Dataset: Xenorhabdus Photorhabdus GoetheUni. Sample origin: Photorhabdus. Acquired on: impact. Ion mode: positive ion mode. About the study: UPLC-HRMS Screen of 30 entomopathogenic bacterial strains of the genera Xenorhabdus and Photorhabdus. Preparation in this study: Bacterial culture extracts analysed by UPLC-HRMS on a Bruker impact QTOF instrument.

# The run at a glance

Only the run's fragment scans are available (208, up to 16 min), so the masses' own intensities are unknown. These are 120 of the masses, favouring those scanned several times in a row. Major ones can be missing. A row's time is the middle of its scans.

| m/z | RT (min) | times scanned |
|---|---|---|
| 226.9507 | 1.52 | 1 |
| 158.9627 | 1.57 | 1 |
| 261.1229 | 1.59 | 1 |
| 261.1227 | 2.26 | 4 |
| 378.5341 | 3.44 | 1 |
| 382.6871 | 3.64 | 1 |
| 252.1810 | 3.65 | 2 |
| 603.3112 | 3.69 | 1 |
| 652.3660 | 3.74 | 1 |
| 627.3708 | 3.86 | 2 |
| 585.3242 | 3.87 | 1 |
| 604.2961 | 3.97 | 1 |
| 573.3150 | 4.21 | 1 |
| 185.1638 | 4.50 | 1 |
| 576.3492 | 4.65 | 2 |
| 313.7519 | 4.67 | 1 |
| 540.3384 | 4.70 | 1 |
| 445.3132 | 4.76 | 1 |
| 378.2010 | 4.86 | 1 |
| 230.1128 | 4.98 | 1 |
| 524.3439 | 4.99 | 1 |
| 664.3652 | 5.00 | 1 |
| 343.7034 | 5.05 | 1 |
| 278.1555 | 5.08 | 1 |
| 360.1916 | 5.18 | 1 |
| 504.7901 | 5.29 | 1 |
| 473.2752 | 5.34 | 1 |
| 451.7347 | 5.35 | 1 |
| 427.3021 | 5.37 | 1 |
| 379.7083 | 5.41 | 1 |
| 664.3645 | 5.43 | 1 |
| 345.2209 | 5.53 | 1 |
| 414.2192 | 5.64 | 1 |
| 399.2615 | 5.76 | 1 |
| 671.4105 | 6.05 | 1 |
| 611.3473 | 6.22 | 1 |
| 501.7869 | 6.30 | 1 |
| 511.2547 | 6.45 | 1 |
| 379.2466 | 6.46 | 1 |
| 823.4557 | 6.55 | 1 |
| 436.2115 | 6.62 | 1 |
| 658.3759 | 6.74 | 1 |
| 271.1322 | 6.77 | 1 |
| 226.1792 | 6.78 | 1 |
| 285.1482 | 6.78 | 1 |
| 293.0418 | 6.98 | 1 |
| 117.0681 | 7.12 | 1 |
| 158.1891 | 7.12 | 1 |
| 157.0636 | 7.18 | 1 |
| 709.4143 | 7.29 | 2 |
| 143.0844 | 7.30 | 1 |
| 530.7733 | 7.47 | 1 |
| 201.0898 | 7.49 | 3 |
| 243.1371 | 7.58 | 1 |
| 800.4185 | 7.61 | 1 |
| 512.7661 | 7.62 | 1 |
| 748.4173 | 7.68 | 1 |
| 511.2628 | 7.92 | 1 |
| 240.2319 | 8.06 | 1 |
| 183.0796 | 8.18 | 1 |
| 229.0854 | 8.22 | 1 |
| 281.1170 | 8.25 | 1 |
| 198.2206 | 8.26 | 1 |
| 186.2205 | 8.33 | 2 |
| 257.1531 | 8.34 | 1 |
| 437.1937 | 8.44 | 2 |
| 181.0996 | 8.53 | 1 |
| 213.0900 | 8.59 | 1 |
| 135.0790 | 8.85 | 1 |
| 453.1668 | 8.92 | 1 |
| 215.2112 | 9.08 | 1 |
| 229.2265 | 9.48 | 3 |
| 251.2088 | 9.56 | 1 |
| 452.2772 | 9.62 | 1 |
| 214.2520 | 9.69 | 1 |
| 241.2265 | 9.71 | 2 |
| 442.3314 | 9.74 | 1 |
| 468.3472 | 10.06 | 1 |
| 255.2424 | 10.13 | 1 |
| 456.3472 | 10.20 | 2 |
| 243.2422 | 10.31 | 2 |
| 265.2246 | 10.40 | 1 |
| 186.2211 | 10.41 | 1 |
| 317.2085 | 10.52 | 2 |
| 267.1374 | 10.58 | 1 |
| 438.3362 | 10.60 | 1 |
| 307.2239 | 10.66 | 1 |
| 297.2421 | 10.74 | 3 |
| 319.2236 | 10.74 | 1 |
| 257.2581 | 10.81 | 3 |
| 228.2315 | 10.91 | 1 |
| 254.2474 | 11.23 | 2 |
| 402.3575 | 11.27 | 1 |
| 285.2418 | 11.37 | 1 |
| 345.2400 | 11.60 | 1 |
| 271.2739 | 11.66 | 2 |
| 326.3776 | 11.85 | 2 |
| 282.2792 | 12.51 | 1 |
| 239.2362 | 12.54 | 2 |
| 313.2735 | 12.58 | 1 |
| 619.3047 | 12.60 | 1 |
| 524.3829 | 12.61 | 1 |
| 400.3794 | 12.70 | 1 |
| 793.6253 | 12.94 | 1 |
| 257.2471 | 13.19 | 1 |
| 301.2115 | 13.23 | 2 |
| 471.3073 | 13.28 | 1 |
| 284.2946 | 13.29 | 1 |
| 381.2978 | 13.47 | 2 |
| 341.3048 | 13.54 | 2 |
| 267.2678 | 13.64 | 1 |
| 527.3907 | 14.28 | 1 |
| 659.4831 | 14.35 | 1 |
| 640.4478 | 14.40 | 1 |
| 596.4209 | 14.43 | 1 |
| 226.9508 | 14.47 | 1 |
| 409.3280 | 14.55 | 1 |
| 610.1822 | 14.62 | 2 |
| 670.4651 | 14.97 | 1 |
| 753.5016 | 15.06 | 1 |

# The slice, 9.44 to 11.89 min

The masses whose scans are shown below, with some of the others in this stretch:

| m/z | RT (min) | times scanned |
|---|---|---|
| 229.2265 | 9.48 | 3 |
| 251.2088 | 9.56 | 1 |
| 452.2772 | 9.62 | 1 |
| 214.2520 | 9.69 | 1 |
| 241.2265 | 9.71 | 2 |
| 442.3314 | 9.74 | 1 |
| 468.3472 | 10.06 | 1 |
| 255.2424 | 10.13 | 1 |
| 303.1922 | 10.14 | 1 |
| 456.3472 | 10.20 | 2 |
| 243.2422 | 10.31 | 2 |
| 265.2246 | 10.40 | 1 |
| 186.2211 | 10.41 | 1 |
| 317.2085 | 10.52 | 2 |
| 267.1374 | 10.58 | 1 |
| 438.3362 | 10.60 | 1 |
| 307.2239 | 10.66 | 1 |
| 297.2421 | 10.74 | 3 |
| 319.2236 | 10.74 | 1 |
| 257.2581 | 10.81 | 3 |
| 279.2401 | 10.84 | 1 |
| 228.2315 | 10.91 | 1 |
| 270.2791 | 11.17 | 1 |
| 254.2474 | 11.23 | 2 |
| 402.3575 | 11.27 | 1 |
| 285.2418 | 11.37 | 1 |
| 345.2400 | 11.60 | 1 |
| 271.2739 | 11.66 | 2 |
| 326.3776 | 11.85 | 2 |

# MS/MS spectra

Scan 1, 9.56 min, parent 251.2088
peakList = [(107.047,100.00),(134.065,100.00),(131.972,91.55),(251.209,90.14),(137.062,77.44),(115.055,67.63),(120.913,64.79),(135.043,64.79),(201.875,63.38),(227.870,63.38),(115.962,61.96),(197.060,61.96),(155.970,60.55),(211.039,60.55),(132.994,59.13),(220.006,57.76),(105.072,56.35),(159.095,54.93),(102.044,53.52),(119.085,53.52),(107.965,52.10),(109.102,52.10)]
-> Ion formula probably C13H28N2NaO+. This ion alone may not settle the call. Much of the strong signal is not assigned to this ion.

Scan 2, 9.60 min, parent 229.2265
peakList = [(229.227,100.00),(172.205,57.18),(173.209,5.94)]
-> Ion C13H29N2O+, likely [M+H]+ of C13H28N2O; structure open. This scan alone may not settle the call.
Ranked candidates for C13H28N2O [M+H]+:
2-amino-N-undecylacetamide, CCCCCCCCCCCNC(=O)CN: 39%
other: 61%
Annotated peaks:
172.205 C11H26N+
229.227 C13H29N2O+ (precursor)

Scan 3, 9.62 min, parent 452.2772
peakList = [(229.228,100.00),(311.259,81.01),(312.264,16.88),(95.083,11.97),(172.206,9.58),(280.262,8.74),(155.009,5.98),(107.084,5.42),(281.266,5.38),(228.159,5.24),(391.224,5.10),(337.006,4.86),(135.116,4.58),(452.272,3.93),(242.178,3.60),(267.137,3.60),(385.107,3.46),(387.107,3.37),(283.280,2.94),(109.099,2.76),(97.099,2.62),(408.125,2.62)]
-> Level 3: LPE 16:1 | C21H42NO7P | [M+H]+.
Annotated peaks:
95.083 C7H11+
107.084 C8H11+
135.116 C10H15+
155.009 C3H8O5P+
172.206 C11H26N+
228.159 C12H22NO3+
280.262 C18H34NO+
391.224 C19H36O6P+
452.272 C21H43NO7P+ (precursor)

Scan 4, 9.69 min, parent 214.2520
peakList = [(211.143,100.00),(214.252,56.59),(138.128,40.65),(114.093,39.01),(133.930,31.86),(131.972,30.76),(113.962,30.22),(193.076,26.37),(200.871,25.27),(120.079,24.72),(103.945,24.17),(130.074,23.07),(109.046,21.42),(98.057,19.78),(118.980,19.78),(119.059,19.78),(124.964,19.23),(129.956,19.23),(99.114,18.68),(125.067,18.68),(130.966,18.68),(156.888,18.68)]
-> Ion formula probably C14H32N+. Much of the strong signal is not assigned to this ion.

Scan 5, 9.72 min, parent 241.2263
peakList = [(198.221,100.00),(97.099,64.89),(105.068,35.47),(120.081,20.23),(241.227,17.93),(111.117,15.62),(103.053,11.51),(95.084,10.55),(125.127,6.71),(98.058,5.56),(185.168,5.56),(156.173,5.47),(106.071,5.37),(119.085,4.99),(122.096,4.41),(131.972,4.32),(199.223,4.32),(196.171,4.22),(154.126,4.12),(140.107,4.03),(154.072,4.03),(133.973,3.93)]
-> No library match. Candidate ion formulas, none certain: C14H29N2O+, score 0.60. The first would be C14H28N2O as [M+H]+. Assuming C14H29N2O+: assigned product ions: 198.221 C13H28N+, 156.173 C10H22N+, 140.107 C8H14NO+, 122.096 C8H12N+, 120.081 C8H10N+, 119.085 C9H11+, 111.117 C8H15+, 105.068 C8H9+, 103.053 C8H7+, 98.058 C5H8NO+, 97.099 C7H13+, 95.084 C7H11+. Precursor loses HNCO to 198.221.

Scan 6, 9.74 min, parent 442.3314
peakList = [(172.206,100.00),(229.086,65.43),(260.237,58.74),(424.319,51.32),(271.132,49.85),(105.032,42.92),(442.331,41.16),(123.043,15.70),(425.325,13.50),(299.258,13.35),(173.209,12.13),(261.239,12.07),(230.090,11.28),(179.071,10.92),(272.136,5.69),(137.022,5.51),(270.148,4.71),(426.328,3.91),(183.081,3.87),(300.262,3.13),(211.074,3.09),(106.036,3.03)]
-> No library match. Candidate ion formulas, none certain: C28H44NO3+, score 0.72. The first would be C28H43NO3 as [M+H]+. Assuming C28H44NO3+: peaks explained: 424.319 C28H42NO2+, 271.132 C17H19O3+, 270.148 C17H20NO2+, 260.237 C18H30N+, 229.086 C14H13O3+, 172.206 C11H26N+, 137.022 C7H5O3+, 123.043 C7H7O2+, 105.032 C7H5O+. Precursor loses H2O to 424.319.

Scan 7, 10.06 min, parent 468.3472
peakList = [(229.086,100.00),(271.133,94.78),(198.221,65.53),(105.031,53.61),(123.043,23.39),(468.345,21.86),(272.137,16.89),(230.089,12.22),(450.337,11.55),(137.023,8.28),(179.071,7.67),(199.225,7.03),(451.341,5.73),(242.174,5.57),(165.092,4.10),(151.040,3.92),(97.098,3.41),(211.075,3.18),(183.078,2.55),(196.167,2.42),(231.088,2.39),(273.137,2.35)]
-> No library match. Candidate ion formulas, none certain: C30H46NO3+, score 0.56; C27H50NO3S+, score 0.44. Assuming C30H46NO3+: fragment formulas: 450.337 C30H44NO2+, 271.133 C17H19O3+, 242.174 C13H24NO3+, 229.086 C14H13O3+, 198.221 C13H28N+, 137.023 C7H5O3+, 123.043 C7H7O2+, 105.031 C7H5O+. Precursor loses H2O to 450.337.

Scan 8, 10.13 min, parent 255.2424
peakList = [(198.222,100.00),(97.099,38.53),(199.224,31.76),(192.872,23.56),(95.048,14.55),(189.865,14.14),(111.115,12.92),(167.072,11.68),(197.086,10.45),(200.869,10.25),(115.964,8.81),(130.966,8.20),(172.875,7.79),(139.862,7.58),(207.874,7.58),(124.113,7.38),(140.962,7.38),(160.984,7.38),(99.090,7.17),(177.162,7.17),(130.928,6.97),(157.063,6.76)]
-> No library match. Formula: undetermined. Low-mass fragments fit 124.113 C8H14N+, 111.115 C8H15+, 99.090 C5H11N2+, 97.099 C7H13+.

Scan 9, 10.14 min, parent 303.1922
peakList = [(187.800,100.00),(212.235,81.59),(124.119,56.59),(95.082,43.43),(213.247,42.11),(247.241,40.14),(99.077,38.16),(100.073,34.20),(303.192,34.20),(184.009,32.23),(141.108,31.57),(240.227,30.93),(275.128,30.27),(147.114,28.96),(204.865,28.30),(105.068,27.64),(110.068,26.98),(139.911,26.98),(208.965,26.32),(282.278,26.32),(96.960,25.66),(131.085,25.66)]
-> Composition C17H28NaO3+; not identified further. This ion alone may not settle the call. Much of the strong signal is not assigned to this ion.

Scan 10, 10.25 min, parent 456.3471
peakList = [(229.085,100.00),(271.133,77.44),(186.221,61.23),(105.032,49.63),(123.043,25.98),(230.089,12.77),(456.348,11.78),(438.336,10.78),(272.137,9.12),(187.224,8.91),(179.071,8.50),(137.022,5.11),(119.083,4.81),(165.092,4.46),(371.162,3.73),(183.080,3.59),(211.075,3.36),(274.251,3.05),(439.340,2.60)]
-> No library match. Candidate ion formulas, none certain: C29H46NO3+, score 0.76. The first would be C29H45NO3 as [M+H]+. Assuming C29H46NO3+: assigned ions: 438.336 C29H44NO2+, 271.133 C17H19O3+, 229.085 C14H13O3+, 186.221 C12H28N+, 137.022 C7H5O3+, 123.043 C7H7O2+, 119.083 C9H11+, 105.032 C7H5O+. Precursor loses H2O to 438.336.

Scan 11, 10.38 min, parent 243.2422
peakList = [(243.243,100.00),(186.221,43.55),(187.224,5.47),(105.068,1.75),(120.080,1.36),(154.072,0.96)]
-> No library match. Candidate ion formulas, none certain: C14H31N2O+, score 0.56. The first would be C14H30N2O as [M+H]+. Assuming C14H31N2O+: assigned product ions: 186.221 C12H28N+, 105.068 C8H9+.

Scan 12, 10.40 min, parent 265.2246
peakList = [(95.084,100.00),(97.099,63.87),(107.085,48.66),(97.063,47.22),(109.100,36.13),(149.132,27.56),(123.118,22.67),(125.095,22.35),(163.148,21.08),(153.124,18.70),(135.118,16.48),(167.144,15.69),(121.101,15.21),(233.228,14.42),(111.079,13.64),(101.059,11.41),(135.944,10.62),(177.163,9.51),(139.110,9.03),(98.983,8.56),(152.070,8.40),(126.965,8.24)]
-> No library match. Candidate ion formulas, none certain: C16H29N2O+, score 0.21. Low-mass fragments fit 163.148 C12H19+, 149.132 C11H17+, 121.101 C9H13+, 97.099 C7H13+.

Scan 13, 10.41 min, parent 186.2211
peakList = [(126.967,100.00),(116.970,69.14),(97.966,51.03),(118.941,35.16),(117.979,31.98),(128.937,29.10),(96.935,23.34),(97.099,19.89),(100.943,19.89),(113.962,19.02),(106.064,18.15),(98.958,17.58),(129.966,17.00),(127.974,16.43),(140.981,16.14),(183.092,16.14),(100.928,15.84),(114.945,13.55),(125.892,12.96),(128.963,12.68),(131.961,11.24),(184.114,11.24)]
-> Ion formula probably C12H28N+. Much of the strong signal is not assigned to this ion.

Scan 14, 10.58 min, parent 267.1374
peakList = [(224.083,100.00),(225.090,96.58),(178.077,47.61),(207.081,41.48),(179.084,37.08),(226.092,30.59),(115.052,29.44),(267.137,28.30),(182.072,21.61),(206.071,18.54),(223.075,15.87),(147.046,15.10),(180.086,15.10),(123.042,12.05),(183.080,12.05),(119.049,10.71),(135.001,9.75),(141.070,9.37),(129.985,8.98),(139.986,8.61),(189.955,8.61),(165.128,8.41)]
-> Reads as calcium adduct ion (CaC15H24Na+).

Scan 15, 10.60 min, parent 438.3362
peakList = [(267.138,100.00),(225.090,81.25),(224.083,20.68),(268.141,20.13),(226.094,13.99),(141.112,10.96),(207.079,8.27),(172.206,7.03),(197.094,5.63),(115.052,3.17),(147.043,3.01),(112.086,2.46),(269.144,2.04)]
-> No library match. Candidate ion formulas, none certain: C29H44NO2+, score 0.55. Assuming C29H44NO2+: fragments: 267.138 C18H19O2+, 225.090 C15H13O2+, 207.079 C15H11O+, 197.094 C14H13O+, 172.206 C11H26N+.

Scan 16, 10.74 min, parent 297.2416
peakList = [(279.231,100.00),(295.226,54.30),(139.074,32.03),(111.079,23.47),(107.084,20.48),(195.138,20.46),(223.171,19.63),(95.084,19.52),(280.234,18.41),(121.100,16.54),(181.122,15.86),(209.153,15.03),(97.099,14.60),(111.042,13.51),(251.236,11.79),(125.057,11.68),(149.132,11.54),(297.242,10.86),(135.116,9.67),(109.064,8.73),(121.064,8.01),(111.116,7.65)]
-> Composition C18H33O3+; not identified further.
Annotated peaks:
95.084 C7H11+
97.099 C7H13+
107.084 C8H11+
109.064 C7H9O+
111.042 C6H7O2+
111.079 C7H11O+
111.116 C8H15+
121.064 C8H9O+
121.100 C9H13+
125.057 C7H9O2+
135.116 C10H15+
139.074 C8H11O2+
149.132 C11H17+
181.122 C11H17O2+
195.138 C12H19O2+
209.153 C13H21O2+
251.236 C17H31O+
279.231 C18H31O2+
297.242 C18H33O3+ (precursor)

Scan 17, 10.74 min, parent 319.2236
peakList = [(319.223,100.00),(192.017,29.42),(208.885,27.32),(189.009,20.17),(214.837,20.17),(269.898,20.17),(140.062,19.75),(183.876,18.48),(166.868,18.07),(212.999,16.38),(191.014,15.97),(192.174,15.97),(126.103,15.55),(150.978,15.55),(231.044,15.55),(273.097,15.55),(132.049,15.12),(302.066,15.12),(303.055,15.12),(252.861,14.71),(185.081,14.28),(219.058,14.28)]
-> Composition C18H32NaO3+; not identified further. This ion alone may not settle the call. Much of the strong signal is not assigned to this ion.

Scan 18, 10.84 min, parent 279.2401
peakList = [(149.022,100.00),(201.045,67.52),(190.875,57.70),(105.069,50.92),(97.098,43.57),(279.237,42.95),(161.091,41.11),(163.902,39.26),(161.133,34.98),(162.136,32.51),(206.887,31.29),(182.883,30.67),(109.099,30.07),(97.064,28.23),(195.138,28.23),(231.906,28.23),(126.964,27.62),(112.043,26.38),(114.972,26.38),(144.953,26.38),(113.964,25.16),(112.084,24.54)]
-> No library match. Formula: undetermined.

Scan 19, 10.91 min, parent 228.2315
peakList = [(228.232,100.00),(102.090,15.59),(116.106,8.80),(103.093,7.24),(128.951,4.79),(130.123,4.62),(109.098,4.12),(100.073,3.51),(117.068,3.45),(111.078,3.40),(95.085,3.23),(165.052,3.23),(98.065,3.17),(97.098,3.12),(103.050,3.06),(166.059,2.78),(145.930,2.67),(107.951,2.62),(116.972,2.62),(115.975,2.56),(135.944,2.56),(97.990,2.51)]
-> Ion formula probably C14H30NO+.

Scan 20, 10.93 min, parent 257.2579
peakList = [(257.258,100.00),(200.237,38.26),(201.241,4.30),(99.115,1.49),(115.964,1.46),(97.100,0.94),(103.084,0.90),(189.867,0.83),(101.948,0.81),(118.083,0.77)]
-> Ion C15H33N2O+, likely [M+H]+ of C15H32N2O; structure open.
Annotated peaks:
200.237 C13H30N+
257.258 C15H33N2O+ (precursor)

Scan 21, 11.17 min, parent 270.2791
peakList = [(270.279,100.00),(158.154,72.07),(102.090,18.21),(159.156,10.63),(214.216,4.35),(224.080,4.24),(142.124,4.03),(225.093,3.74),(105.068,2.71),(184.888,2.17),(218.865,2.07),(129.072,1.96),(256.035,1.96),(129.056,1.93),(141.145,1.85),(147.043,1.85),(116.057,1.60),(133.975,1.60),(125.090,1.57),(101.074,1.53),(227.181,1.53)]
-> Ion C17H36NO+, likely [M+H]+ of C17H35NO; structure open. This scan alone may not settle the call.
Ranked candidates for C17H35NO [M+H]+:
N-octylnonanamide, CCCCCCCCNC(=O)CCCCCCCC: 21%
N-(2-ethylhexyl)-3,5,5-trimethylhexanamide, CCCCC(CC)CNC(=O)CC(C)CC(C)(C)C: 4%
7-methyl-N-octyloctanamide, CCCCCCCCNC(=O)CCCCCC(C)C: 3%
other: 72%
Annotated peaks:
102.090 C5H12NO+
158.154 C9H20NO+
214.216 C13H28NO+
270.279 C17H36NO+ (precursor)

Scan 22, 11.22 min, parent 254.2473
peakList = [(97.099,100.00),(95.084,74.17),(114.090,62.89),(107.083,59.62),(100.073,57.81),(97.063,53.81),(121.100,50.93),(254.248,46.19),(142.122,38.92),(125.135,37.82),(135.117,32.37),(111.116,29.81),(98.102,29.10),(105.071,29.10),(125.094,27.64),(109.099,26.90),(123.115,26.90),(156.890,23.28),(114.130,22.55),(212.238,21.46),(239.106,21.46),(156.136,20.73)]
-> Composition C16H32NO+; not identified further.
Annotated peaks:
95.084 C7H11+
97.063 C6H9O+
97.099 C7H13+
100.073 C5H10NO+
107.083 C8H11+
109.099 C8H13+
111.116 C8H15+
114.090 C6H12NO+
121.100 C9H13+
123.115 C9H15+
125.094 C8H13O+
135.117 C10H15+
142.122 C8H16NO+
156.136 C9H18NO+
254.248 C16H32NO+ (precursor)

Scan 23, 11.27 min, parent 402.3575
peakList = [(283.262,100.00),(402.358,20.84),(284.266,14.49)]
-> Likely 2-hexadecanoyloxyethyl-bis(2-hydroxyethyl)-methylazanium, CCCCCCCCCCCCCCCC(=O)OCC[N+](C)(CCO)CCO or a close isomer (C23H48NO4, [M]+).
Annotated peaks:
283.262 C18H35O2+
402.358 C23H48NO4+ (precursor)

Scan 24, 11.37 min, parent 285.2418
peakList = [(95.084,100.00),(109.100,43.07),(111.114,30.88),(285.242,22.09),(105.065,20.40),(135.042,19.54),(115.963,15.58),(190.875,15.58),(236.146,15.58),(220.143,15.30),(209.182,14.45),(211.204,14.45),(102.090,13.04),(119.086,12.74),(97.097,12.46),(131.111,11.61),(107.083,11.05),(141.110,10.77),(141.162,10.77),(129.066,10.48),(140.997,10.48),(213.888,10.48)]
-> Ion formula probably C17H33O3+.
Annotated peaks:
95.084 C7H11+
107.083 C8H11+
109.100 C8H13+
111.114 C8H15+
119.086 C9H11+
141.162 C10H21+
211.204 C14H27O+
285.242 C17H33O3+ (precursor)

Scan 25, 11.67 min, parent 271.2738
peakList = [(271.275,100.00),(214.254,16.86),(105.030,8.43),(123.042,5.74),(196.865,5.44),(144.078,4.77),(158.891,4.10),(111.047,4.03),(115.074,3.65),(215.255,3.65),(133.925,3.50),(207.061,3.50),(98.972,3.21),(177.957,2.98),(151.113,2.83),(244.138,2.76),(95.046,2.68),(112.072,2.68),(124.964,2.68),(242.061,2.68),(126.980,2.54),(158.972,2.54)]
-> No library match. Formula: undetermined.

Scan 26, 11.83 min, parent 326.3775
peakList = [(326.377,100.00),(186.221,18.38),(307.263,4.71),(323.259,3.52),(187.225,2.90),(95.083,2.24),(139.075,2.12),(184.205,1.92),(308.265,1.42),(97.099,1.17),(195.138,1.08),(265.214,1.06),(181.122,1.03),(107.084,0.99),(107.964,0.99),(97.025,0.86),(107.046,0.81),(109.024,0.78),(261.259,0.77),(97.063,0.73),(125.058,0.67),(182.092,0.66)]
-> [M]+ of C22H48N; a weak lead is Didecyl-dimethylammonium, CCCCCCCCCC[N+](C)(C)CCCCCCCCCC or something close to it. Class: Organonitrogen compounds.
Annotated peaks:
97.099 C7H13+
184.205 C12H26N+
186.221 C12H28N+
326.377 C22H48N+ (precursor)

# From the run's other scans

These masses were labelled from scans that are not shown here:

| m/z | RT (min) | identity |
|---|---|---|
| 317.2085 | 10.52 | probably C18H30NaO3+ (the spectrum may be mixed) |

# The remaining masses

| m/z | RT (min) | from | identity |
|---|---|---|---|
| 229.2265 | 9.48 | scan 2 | probably C13H28N2O [M+H]+ |
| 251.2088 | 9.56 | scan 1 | tentatively C13H28N2NaO+ (the spectrum may be mixed) |
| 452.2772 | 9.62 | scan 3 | LPE 16:1, C21H42NO7P [M+H]+ |
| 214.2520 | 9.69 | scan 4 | tentatively C14H32N+ (the spectrum may be mixed) |
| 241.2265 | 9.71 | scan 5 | unknown |
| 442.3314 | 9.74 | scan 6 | unknown |
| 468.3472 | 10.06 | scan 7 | unknown |
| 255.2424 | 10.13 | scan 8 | unknown |
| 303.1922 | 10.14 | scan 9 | probably C17H28NaO3+ (the spectrum may be mixed) |
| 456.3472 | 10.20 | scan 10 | unknown |
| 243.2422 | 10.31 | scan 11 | unknown |
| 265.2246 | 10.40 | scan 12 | unknown |
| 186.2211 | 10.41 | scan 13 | tentatively C12H28N+ (the spectrum may be mixed) |
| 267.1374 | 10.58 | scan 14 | probably a calcium adduct ion |
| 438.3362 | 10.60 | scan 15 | unknown |
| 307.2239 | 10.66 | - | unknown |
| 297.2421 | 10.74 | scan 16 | C18H33O3+ |
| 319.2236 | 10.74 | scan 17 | probably C18H32NaO3+ (the spectrum may be mixed) |
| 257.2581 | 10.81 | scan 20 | probably C15H32N2O [M+H]+ |
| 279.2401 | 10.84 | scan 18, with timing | probably [M+Na]+ of the molecule that gives 257.2581 (C15H32N2O) |
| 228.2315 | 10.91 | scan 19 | tentatively C14H30NO+ |
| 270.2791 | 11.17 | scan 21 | probably C17H35NO [M+H]+ |
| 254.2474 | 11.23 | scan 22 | C16H32NO+ |
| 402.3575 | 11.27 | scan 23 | likely 2-hexadecanoyloxyethyl-bis(2-hydroxyethyl)-methylazanium or an isomer, C23H48NO4 [M]+, usually a lab contaminant |
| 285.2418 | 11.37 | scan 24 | tentatively C17H33O3+ |
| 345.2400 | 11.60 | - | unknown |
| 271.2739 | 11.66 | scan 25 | unknown |
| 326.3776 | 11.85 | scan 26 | tentatively Didecyl-dimethylammonium or an isomer, C22H48N [M]+, usually a lab contaminant |

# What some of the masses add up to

- At 10.81 min, 2 masses probably come from one molecule, C15H32N2O: 257.2581 [M+H]+ and 279.2401 [M+Na]+.